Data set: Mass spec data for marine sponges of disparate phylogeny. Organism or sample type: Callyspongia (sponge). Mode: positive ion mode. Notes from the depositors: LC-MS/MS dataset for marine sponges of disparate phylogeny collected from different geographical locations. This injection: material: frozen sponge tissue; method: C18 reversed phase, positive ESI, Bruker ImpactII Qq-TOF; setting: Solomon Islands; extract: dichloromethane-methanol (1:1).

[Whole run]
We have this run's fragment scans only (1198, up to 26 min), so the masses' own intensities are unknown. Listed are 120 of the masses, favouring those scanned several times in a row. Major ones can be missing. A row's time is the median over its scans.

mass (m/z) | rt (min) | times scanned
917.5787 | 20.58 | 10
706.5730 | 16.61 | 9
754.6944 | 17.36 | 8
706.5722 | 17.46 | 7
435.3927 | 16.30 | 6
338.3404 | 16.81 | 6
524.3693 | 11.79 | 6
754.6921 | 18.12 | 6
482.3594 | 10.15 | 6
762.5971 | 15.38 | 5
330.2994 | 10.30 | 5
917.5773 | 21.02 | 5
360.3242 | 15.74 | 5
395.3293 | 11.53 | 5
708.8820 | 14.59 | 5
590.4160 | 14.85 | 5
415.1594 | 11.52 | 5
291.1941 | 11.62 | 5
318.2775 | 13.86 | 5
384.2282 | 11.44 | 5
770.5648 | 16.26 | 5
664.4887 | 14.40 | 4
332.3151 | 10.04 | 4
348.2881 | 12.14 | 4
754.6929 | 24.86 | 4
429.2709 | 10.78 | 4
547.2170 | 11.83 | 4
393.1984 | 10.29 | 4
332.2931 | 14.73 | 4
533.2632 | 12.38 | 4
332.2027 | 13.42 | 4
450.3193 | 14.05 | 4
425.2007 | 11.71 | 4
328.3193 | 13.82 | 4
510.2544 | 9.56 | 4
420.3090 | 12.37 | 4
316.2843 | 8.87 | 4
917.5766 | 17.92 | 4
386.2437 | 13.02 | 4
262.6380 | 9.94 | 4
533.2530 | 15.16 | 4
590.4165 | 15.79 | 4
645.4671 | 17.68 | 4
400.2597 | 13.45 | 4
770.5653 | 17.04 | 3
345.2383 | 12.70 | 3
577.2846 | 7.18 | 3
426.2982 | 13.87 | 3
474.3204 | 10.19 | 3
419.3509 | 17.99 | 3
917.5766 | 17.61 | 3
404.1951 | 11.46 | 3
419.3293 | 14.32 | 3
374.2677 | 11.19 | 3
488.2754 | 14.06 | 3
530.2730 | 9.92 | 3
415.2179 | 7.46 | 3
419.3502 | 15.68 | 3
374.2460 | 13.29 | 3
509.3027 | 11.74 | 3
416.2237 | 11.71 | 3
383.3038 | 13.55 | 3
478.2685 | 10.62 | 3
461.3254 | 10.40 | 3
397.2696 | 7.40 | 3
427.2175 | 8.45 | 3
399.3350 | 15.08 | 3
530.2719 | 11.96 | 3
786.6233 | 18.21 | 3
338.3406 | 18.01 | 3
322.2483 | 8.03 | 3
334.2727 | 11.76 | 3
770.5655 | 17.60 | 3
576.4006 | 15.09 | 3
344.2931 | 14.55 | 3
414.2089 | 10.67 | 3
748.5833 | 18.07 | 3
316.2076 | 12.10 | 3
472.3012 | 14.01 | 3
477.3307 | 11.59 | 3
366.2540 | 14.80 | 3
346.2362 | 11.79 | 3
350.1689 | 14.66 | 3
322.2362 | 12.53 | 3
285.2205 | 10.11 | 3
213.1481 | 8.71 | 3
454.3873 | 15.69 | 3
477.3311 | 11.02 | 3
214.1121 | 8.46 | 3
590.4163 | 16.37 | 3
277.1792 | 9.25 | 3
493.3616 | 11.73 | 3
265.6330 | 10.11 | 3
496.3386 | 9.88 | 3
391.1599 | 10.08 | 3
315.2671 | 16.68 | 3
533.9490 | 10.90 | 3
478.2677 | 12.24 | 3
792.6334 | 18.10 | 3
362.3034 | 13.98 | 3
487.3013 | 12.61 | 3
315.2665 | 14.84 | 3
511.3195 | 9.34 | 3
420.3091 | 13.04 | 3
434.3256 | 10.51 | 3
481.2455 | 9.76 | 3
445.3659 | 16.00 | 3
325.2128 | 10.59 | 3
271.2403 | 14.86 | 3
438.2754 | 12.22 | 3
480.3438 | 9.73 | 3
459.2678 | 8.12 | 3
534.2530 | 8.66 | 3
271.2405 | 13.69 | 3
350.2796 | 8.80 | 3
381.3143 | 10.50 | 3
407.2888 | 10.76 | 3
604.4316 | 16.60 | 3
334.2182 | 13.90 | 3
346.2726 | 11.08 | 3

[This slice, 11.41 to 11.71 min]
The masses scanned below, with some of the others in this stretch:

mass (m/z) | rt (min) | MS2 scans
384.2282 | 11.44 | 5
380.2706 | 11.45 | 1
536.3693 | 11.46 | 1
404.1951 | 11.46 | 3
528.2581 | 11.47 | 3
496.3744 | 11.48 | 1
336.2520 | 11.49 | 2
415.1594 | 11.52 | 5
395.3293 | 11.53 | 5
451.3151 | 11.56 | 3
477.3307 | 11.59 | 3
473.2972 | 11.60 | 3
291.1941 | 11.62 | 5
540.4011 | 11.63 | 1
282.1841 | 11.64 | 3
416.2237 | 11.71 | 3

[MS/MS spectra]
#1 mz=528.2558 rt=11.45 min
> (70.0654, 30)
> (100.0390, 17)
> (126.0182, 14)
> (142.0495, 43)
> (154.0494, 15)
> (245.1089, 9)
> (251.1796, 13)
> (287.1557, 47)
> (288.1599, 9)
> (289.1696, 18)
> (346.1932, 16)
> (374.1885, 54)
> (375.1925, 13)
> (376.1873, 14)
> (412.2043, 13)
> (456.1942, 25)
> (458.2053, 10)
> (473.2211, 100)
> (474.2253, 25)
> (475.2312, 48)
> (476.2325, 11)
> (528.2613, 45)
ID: Fragments with one fitting formula: 142.0495 C6H8NO3+, 126.0182 C5H4NO3+, 100.0390 C4H6NO2+, 70.0654 C4H8N+.

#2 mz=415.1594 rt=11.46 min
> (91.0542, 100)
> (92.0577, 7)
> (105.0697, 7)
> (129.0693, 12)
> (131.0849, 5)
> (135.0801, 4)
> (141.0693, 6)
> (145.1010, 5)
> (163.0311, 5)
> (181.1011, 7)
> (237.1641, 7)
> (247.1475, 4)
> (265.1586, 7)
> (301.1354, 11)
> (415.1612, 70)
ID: Neutral losses: C12H20O10 to 91.0542. Fragments with one fitting formula: 145.1010 C11H13+, 141.0693 C11H9+, 129.0693 C10H9+, 105.0697 C8H9+, 91.0542 C7H7+.

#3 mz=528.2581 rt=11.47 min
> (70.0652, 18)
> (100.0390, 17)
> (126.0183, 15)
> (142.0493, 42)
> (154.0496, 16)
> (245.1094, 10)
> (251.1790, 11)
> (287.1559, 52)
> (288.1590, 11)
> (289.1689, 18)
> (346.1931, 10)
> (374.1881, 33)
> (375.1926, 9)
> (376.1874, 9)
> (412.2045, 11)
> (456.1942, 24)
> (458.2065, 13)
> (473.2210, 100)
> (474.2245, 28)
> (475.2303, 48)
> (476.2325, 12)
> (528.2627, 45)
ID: Fragments with one fitting formula: 154.0496 C7H8NO3+, 142.0493 C6H8NO3+, 126.0183 C5H4NO3+, 100.0390 C4H6NO2+, 70.0652 C4H8N+.

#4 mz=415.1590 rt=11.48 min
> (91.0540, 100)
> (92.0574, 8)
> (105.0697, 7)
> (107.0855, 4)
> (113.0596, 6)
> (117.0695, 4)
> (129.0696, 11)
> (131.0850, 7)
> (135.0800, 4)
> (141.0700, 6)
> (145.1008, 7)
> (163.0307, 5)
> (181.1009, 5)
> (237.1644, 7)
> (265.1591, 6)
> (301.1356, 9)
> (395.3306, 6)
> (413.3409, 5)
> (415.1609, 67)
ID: Neutral losses: C12H20O10 to 91.0540. Fragments with one fitting formula: 145.1008 C11H13+, 141.0700 C11H9+, 131.0850 C10H11+, 129.0696 C10H9+, 113.0596 C6H9O2+, 105.0697 C8H9+, 91.0540 C7H7+.

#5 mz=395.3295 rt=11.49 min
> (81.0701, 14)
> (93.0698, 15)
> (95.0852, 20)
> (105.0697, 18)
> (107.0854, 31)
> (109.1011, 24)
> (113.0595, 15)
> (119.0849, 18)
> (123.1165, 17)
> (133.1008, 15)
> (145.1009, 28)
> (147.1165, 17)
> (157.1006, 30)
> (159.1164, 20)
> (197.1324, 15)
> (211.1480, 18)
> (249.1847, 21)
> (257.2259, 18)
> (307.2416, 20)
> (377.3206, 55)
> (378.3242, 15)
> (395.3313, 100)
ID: Composition C28H43O+; not identified further.
Peak formulas, by exact mass:
  395.3313 = C28H43O+ (precursor)
  377.3206 = C28H41+ (H2O lost)
  307.2416 = C23H31+ (C5H12O lost)
  257.2259 = C19H29+
  211.1480 = C16H19+
  197.1324 = C15H17+
  159.1164 = C12H15+
  157.1006 = C12H13+
  147.1165 = C11H15+
  145.1009 = C11H13+
  133.1008 = C10H13+
  123.1165 = C9H15+
  119.0849 = C9H11+
  109.1011 = C8H13+
  107.0854 = C8H11+
  105.0697 = C8H9+
  95.0852 = C7H11+
  93.0698 = C7H9+
  81.0701 = C6H9+

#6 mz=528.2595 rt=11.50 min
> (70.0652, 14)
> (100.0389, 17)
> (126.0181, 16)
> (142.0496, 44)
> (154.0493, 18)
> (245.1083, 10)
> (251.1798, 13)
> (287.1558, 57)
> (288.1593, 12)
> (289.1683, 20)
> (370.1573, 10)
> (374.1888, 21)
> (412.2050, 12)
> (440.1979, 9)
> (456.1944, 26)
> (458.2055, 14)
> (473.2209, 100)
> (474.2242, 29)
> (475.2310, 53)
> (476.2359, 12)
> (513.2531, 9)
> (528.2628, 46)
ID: Fragments with one fitting formula: 142.0496 C6H8NO3+, 126.0181 C5H4NO3+, 100.0389 C4H6NO2+, 70.0652 C4H8N+.

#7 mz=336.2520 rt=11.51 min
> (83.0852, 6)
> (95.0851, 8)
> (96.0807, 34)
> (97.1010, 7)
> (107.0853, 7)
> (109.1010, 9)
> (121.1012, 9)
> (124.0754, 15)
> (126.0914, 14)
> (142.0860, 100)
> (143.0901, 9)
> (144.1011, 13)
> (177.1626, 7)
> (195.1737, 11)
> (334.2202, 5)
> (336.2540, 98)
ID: Composition C20H34NO3+; not identified further.
Peak formulas, by exact mass:
  336.2540 = C20H34NO3+ (precursor)
  195.1737 = C13H23O+
  177.1626 = C13H21+
  144.1011 = C7H14NO2+
  142.0860 = C7H12NO2+
  126.0914 = C7H12NO+
  124.0754 = C7H10NO+
  121.1012 = C9H13+
  109.1010 = C8H13+
  107.0853 = C8H11+
  97.1010 = C7H13+
  96.0807 = C6H10N+
  95.0851 = C7H11+
  83.0852 = C6H11+
Possible structures for C20H33NO3 [M+H]+ (probability):
  CC1CCC(C)C(=O)N(C)C=CC=CCC(=O)OC(C(C)(C)C)C1 (in silico) (8%)
  CCCCCCCCC=CCCC(=O)NC1=CC(C)(CC)OC1=O (in silico) (3%)
  none of these (89%)

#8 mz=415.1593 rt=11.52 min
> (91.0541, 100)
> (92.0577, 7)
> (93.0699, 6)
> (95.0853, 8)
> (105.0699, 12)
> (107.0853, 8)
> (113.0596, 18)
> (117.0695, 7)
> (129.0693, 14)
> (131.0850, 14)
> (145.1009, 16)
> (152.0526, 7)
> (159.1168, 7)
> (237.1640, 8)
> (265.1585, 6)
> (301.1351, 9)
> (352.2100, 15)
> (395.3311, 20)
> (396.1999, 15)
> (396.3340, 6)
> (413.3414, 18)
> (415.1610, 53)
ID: Neutral losses: C12H20O10 to 91.0541. Fragments with one fitting formula: 159.1168 C12H15+, 145.1009 C11H13+, 131.0850 C10H11+, 129.0693 C10H9+, 117.0695 C9H9+, 113.0596 C6H9O2+, 107.0853 C8H11+, 105.0699 C8H9+, 95.0853 C7H11+, 93.0699 C7H9+, 91.0541 C7H7+.

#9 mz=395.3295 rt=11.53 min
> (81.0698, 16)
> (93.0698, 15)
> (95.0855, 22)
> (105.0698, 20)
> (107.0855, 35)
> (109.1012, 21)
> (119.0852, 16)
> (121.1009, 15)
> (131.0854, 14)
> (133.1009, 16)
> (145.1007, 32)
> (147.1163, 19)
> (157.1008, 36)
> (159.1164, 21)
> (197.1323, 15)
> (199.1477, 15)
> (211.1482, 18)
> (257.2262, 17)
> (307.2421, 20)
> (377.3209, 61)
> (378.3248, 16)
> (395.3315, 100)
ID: Composition C28H43O+; not identified further.
Peak formulas, by exact mass:
  395.3315 = C28H43O+ (precursor)
  377.3209 = C28H41+ (H2O lost)
  307.2421 = C23H31+ (C5H12O lost)
  257.2262 = C19H29+
  211.1482 = C16H19+
  199.1477 = C15H19+
  197.1323 = C15H17+
  159.1164 = C12H15+
  157.1008 = C12H13+
  147.1163 = C11H15+
  145.1007 = C11H13+
  133.1009 = C10H13+
  131.0854 = C10H11+
  121.1009 = C9H13+
  119.0852 = C9H11+
  109.1012 = C8H13+
  107.0855 = C8H11+
  105.0698 = C8H9+
  95.0855 = C7H11+
  93.0698 = C7H9+
  81.0698 = C6H9+

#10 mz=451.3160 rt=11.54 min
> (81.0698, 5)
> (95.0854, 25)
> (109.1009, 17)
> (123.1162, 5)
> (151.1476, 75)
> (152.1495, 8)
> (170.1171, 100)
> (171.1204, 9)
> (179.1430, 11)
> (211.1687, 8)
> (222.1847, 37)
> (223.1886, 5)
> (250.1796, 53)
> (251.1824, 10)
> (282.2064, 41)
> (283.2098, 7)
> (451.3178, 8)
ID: Best ion formula, uncertain: C25H43N2O5+.
Peak formulas, by exact mass:
  451.3178 = C25H43N2O5+ (precursor)
  282.2064 = C16H28NO3+
  250.1796 = C15H24NO2+
  222.1847 = C14H24NO+
  211.1687 = C13H23O2+
  179.1430 = C12H19O+
  170.1171 = C9H16NO2+
  151.1476 = C11H19+
  123.1162 = C9H15+
  109.1009 = C8H13+
  95.0854 = C7H11+
  81.0698 = C6H9+

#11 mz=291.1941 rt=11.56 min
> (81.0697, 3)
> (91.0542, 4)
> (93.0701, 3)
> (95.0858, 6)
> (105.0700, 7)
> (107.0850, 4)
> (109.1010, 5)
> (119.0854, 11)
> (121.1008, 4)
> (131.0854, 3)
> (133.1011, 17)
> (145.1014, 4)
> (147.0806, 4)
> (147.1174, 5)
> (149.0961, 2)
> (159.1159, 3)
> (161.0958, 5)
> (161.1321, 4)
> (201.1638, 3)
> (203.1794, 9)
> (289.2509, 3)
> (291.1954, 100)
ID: Composition C18H27O3+; not identified further.
Peak formulas, by exact mass:
  291.1954 = C18H27O3+ (precursor)
  203.1794 = C15H23+ (C3H4O3 lost)
  201.1638 = C15H21+ (C3H6O3 lost)
  161.1321 = C12H17+
  161.0958 = C11H13O+
  159.1159 = C12H15+
  149.0961 = C10H13O+
  147.0806 = C10H11O+
  145.1014 = C11H13+
  133.1011 = C10H13+
  131.0854 = C10H11+
  121.1008 = C9H13+
  119.0854 = C9H11+
  109.1010 = C8H13+
  107.0850 = C8H11+
  105.0700 = C8H9+
  95.0858 = C7H11+
  93.0701 = C7H9+
  91.0542 = C7H7+
  81.0697 = C6H9+

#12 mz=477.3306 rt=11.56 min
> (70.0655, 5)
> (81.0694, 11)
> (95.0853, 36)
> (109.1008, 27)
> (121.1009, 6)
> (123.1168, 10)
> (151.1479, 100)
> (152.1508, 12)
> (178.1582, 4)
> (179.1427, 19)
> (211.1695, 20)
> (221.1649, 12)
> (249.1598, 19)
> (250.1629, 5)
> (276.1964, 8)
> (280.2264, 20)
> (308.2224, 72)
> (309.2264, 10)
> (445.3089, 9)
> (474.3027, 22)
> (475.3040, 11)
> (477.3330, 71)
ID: Composition C30H46NaO3+; not identified further. This ion alone may not settle the call.
Peak formulas, by exact mass:
  477.3330 = C30H46NaO3+ (precursor)
  445.3089 = C29H42NaO2+ (CH4O lost)
  211.1695 = C13H23O2+
  179.1427 = C12H19O+
  151.1479 = C11H19+
  123.1168 = C9H15+
  121.1009 = C9H13+
  109.1008 = C8H13+
  95.0853 = C7H11+
  81.0694 = C6H9+

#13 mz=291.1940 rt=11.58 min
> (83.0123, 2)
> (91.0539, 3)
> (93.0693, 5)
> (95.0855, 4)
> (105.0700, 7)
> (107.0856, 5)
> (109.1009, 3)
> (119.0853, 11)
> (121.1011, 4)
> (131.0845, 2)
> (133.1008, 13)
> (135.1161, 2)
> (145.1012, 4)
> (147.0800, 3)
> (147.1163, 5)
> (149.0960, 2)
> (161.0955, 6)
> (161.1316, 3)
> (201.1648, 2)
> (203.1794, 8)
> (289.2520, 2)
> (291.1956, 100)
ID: C18H27O3+; most likely C18H26O3 as [M+H]+. No structure assigned.
Peak formulas, by exact mass:
  291.1956 = C18H27O3+ (precursor)
  203.1794 = C15H23+ (C3H4O3 lost)
  161.1316 = C12H17+
  161.0955 = C11H13O+
  149.0960 = C10H13O+
  147.1163 = C11H15+
  147.0800 = C10H11O+
  145.1012 = C11H13+
  135.1161 = C10H15+
  133.1008 = C10H13+
  131.0845 = C10H11+
  121.1011 = C9H13+
  119.0853 = C9H11+
  109.1009 = C8H13+
  107.0856 = C8H11+
  105.0700 = C8H9+
  95.0855 = C7H11+
  93.0693 = C7H9+
  91.0539 = C7H7+
  83.0123 = C4H3O2+
Possible structures for C18H26O3 [M+H]+ (probability):
  Fusarester E, CCC(C)C=C(C)C=C(C)c1oc(OC)c(C)c(=O)c1C (7%)
  15,16-bisnor-13-oxo-8(17),11Elabdadien-19-oic acid, C=C1CCC2C(C)(C(=O)O)CCCC2(C)C1C=CC(C)=O (5%)
  none of these (88%)

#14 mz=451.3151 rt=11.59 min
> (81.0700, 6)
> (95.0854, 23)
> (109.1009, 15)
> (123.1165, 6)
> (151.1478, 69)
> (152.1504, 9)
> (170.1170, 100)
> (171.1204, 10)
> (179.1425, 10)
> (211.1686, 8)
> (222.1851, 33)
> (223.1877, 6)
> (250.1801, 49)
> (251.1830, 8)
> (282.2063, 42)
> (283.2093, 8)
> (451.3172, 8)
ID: Best ion formula, uncertain: C25H43N2O5+.
Peak formulas, by exact mass:
  451.3172 = C25H43N2O5+ (precursor)
  282.2063 = C16H28NO3+
  250.1801 = C15H24NO2+
  222.1851 = C14H24NO+
  211.1686 = C13H23O2+
  179.1425 = C12H19O+
  170.1170 = C9H16NO2+
  151.1478 = C11H19+
  123.1165 = C9H15+
  109.1009 = C8H13+
  95.0854 = C7H11+
  81.0700 = C6H9+

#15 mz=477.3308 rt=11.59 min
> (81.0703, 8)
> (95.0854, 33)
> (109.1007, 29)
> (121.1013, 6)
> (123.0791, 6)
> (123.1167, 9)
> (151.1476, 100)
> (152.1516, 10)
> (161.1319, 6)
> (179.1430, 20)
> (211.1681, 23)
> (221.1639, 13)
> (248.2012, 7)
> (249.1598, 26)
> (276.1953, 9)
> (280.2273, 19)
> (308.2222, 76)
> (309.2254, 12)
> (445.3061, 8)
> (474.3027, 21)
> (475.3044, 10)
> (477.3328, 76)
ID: Best ion formula, uncertain: C30H46NaO3+. This ion alone may not settle the call.
Peak formulas, by exact mass:
  477.3328 = C30H46NaO3+ (precursor)
  445.3061 = C29H42NaO2+ (CH4O lost)
  211.1681 = C13H23O2+
  179.1430 = C12H19O+
  161.1319 = C12H17+
  151.1476 = C11H19+
  123.1167 = C9H15+
  123.0791 = C8H11O+
  121.1013 = C9H13+
  109.1007 = C8H13+
  95.0854 = C7H11+
  81.0703 = C6H9+

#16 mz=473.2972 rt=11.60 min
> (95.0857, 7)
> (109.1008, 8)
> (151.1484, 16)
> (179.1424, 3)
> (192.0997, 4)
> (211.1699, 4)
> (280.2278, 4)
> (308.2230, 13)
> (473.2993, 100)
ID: Fragments with one fitting formula: 151.1484 C11H19+, 109.1008 C8H13+, 95.0857 C7H11+. Formula candidates: C27H41N2O5+, score 0.10.

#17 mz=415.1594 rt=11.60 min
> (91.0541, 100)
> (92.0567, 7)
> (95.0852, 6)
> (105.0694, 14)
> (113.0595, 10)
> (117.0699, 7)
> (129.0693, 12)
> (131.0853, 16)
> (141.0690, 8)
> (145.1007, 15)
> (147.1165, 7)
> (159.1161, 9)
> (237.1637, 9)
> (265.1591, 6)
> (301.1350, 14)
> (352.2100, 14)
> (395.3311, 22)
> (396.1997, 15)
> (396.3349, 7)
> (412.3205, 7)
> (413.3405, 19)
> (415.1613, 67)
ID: Neutral losses: C12H20O10 to 91.0541. Fragments with one fitting formula: 159.1161 C12H15+, 147.1165 C11H15+, 145.1007 C11H13+, 141.0690 C11H9+, 131.0853 C10H11+, 129.0693 C10H9+, 117.0699 C9H9+, 105.0694 C8H9+, 95.0852 C7H11+, 91.0541 C7H7+. Formula candidates: C19H27O10+, score 0.18.

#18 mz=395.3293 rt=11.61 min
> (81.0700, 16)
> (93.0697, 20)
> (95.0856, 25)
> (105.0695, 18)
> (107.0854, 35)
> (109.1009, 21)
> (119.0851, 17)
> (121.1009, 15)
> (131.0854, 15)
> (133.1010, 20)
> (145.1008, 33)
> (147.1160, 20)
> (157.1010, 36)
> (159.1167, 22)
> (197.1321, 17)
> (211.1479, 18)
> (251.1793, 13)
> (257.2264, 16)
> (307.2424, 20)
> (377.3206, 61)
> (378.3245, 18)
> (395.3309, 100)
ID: Composition C28H43O+; not identified further. Likely class: Steroids and steroid derivatives.
Peak formulas, by exact mass:
  395.3309 = C28H43O+ (precursor)
  377.3206 = C28H41+ (H2O lost)
  307.2424 = C23H31+ (C5H12O lost)
  257.2264 = C19H29+
  251.1793 = C19H23+
  211.1479 = C16H19+
  197.1321 = C15H17+
  159.1167 = C12H15+
  157.1010 = C12H13+
  147.1160 = C11H15+
  145.1008 = C11H13+
  133.1010 = C10H13+
  131.0854 = C10H11+
  121.1009 = C9H13+
  119.0851 = C9H11+
  109.1009 = C8H13+
  107.0854 = C8H11+
  105.0695 = C8H9+
  95.0856 = C7H11+
  93.0697 = C7H9+
  81.0700 = C6H9+

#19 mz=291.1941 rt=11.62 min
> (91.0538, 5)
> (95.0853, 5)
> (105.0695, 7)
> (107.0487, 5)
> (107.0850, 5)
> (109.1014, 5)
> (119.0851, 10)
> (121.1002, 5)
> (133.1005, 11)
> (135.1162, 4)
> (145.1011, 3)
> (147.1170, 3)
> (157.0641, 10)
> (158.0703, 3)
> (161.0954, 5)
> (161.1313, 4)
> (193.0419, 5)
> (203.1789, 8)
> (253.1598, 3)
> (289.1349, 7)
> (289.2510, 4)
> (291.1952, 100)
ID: Composition C18H27O3+; not identified further.
Peak formulas, by exact mass:
  291.1952 = C18H27O3+ (precursor)
  203.1789 = C15H23+ (C3H4O3 lost)
  161.1313 = C12H17+
  161.0954 = C11H13O+
  157.0641 = C11H9O+
  147.1170 = C11H15+
  145.1011 = C11H13+
  135.1162 = C10H15+
  133.1005 = C10H13+
  121.1002 = C9H13+
  119.0851 = C9H11+
  109.1014 = C8H13+
  107.0850 = C8H11+
  107.0487 = C7H7O+
  105.0695 = C8H9+
  95.0853 = C7H11+
  91.0538 = C7H7+

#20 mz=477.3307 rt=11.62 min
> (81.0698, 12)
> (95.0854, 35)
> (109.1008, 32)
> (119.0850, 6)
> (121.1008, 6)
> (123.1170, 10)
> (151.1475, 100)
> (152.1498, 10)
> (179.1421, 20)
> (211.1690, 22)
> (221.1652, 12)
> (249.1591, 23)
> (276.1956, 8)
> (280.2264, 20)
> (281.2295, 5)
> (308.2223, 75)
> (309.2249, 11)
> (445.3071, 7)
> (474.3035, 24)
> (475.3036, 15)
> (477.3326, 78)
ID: Best ion formula, uncertain: C30H46NaO3+. This ion alone may not settle the call.
Peak formulas, by exact mass:
  477.3326 = C30H46NaO3+ (precursor)
  445.3071 = C29H42NaO2+ (CH4O lost)
  211.1690 = C13H23O2+
  179.1421 = C12H19O+
  151.1475 = C11H19+
  123.1170 = C9H15+
  121.1008 = C9H13+
  119.0850 = C9H11+
  109.1008 = C8H13+
  95.0854 = C7H11+
  81.0698 = C6H9+

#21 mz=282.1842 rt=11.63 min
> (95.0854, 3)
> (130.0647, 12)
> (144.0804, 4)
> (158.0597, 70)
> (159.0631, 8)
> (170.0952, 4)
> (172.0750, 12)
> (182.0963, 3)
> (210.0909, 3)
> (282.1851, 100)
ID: C19H24NO+; most likely C19H23NO as [M+H]+. No structure assigned.
Peak formulas, by exact mass:
  282.1851 = C19H24NO+ (precursor)
  210.0909 = C14H12NO+ (C5H12 lost)
  182.0963 = C13H12N+
  172.0750 = C11H10NO+
  170.0952 = C12H12N+
  158.0597 = C10H8NO+
  144.0804 = C10H10N+
  130.0647 = C9H8N+
  95.0854 = C7H11+

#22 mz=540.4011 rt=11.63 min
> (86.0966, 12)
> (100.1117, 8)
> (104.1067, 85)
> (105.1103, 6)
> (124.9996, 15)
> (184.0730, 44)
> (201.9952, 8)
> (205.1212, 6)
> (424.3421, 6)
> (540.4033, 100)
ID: C27H59NO7P+; most likely C27H58NO7P as [M+H]+. No structure assigned.
Peak formulas, by exact mass:
  540.4033 = C27H59NO7P+ (precursor)
  424.3421 = C25H46NO4+
  205.1212 = C13H17O2+
  184.0730 = C5H15NO4P+
  124.9996 = C2H6O4P+
  104.1067 = C5H14NO+
  100.1117 = C6H14N+
  86.0966 = C5H12N+
Possible structures for C27H58NO7P [M+H]+ (probability):
  CCCCCCCCCCCCCCCCC(COCC(O)COP(=O)([O-])OCC[N+](C)(C)C)OC (in silico) (12%)
  CCCCCCCCCCCCCCCCCC(O)COCC(O)COP(=O)([O-])OCC[N+](C)(C)C (in silico) (4%)
  none of these (84%)

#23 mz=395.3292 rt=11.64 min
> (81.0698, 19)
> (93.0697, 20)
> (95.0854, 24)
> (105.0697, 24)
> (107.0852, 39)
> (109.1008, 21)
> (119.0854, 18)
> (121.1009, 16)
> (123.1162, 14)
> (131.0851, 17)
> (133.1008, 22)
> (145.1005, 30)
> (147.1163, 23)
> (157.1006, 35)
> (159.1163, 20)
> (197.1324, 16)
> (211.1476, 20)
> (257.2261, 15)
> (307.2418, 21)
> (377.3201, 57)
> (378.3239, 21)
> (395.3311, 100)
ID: Composition C28H43O+; not identified further. Likely class: Steroids and steroid derivatives.
Peak formulas, by exact mass:
  395.3311 = C28H43O+ (precursor)
  377.3201 = C28H41+ (H2O lost)
  307.2418 = C23H31+ (C5H12O lost)
  257.2261 = C19H29+
  211.1476 = C16H19+
  197.1324 = C15H17+
  159.1163 = C12H15+
  157.1006 = C12H13+
  147.1163 = C11H15+
  145.1005 = C11H13+
  133.1008 = C10H13+
  131.0851 = C10H11+
  123.1162 = C9H15+
  121.1009 = C9H13+
  119.0854 = C9H11+
  109.1008 = C8H13+
  107.0852 = C8H11+
  105.0697 = C8H9+
  95.0854 = C7H11+
  93.0697 = C7H9+
  81.0698 = C6H9+

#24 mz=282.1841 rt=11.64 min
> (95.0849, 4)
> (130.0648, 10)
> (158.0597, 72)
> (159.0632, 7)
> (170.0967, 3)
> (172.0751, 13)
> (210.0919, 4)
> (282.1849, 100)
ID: C19H24NO+; most likely C19H23NO as [M+H]+. No structure assigned.
Peak formulas, by exact mass:
  282.1849 = C19H24NO+ (precursor)
  210.0919 = C14H12NO+ (C5H12 lost)
  172.0751 = C11H10NO+
  170.0967 = C12H12N+
  158.0597 = C10H8NO+
  130.0648 = C9H8N+
  95.0849 = C7H11+

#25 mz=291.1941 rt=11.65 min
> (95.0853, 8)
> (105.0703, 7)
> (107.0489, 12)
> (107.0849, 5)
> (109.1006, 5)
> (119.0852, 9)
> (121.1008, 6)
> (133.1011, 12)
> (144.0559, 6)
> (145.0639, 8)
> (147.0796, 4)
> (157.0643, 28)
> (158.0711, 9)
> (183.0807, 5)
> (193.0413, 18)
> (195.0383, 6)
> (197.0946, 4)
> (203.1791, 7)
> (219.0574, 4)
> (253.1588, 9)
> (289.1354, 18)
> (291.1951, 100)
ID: Composition C18H27O3+; not identified further.
Peak formulas, by exact mass:
  291.1951 = C18H27O3+ (precursor)
  203.1791 = C15H23+ (C3H4O3 lost)
  157.0643 = C11H9O+
  147.0796 = C10H11O+
  145.0639 = C10H9O+
  144.0559 = C10H8O+•
  133.1011 = C10H13+
  121.1008 = C9H13+
  119.0852 = C9H11+
  109.1006 = C8H13+
  107.0849 = C8H11+
  107.0489 = C7H7O+
  105.0703 = C8H9+
  95.0853 = C7H11+

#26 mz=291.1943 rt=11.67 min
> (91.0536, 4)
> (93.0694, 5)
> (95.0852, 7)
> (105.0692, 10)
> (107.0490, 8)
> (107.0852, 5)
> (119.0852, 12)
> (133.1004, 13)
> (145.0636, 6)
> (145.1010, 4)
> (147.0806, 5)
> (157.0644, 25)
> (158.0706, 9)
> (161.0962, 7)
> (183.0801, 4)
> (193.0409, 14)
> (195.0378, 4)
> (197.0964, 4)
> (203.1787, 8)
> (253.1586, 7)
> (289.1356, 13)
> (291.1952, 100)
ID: Composition C18H27O3+; not identified further.
Peak formulas, by exact mass:
  291.1952 = C18H27O3+ (precursor)
  203.1787 = C15H23+ (C3H4O3 lost)
  161.0962 = C11H13O+
  157.0644 = C11H9O+
  147.0806 = C10H11O+
  145.1010 = C11H13+
  145.0636 = C10H9O+
  133.1004 = C10H13+
  119.0852 = C9H11+
  107.0852 = C8H11+
  107.0490 = C7H7O+
  105.0692 = C8H9+
  95.0852 = C7H11+
  93.0694 = C7H9+
  91.0536 = C7H7+

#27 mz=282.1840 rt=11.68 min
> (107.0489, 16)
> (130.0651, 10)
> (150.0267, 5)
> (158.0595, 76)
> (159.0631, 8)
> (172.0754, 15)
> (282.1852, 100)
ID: C19H24NO+; most likely C19H23NO as [M+H]+. No structure assigned.
Peak formulas, by exact mass:
  282.1852 = C19H24NO+ (precursor)
  172.0754 = C11H10NO+
  158.0595 = C10H8NO+
  130.0651 = C9H8N+
  107.0489 = C7H7O+

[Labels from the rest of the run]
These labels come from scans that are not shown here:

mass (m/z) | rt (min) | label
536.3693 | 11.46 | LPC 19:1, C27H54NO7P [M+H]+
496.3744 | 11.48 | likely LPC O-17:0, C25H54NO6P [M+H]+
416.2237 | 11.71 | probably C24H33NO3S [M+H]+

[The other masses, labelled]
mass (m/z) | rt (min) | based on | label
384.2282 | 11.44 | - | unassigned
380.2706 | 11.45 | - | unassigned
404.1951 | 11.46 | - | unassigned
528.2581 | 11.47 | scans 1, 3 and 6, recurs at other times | unassigned (perhaps background, or a peak's tail)
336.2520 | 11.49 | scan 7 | C20H34NO3+
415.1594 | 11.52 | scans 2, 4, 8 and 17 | unassigned
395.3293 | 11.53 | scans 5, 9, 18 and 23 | C28H43O+
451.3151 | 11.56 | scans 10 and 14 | tentatively C25H43N2O5+
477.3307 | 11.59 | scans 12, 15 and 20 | probably C30H46NaO3+
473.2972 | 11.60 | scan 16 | unassigned
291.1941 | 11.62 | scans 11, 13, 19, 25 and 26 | probably C18H26O3 [M+H]+
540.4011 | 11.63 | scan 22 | probably C27H58NO7P [M+H]+
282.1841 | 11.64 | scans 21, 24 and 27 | probably C19H23NO [M+H]+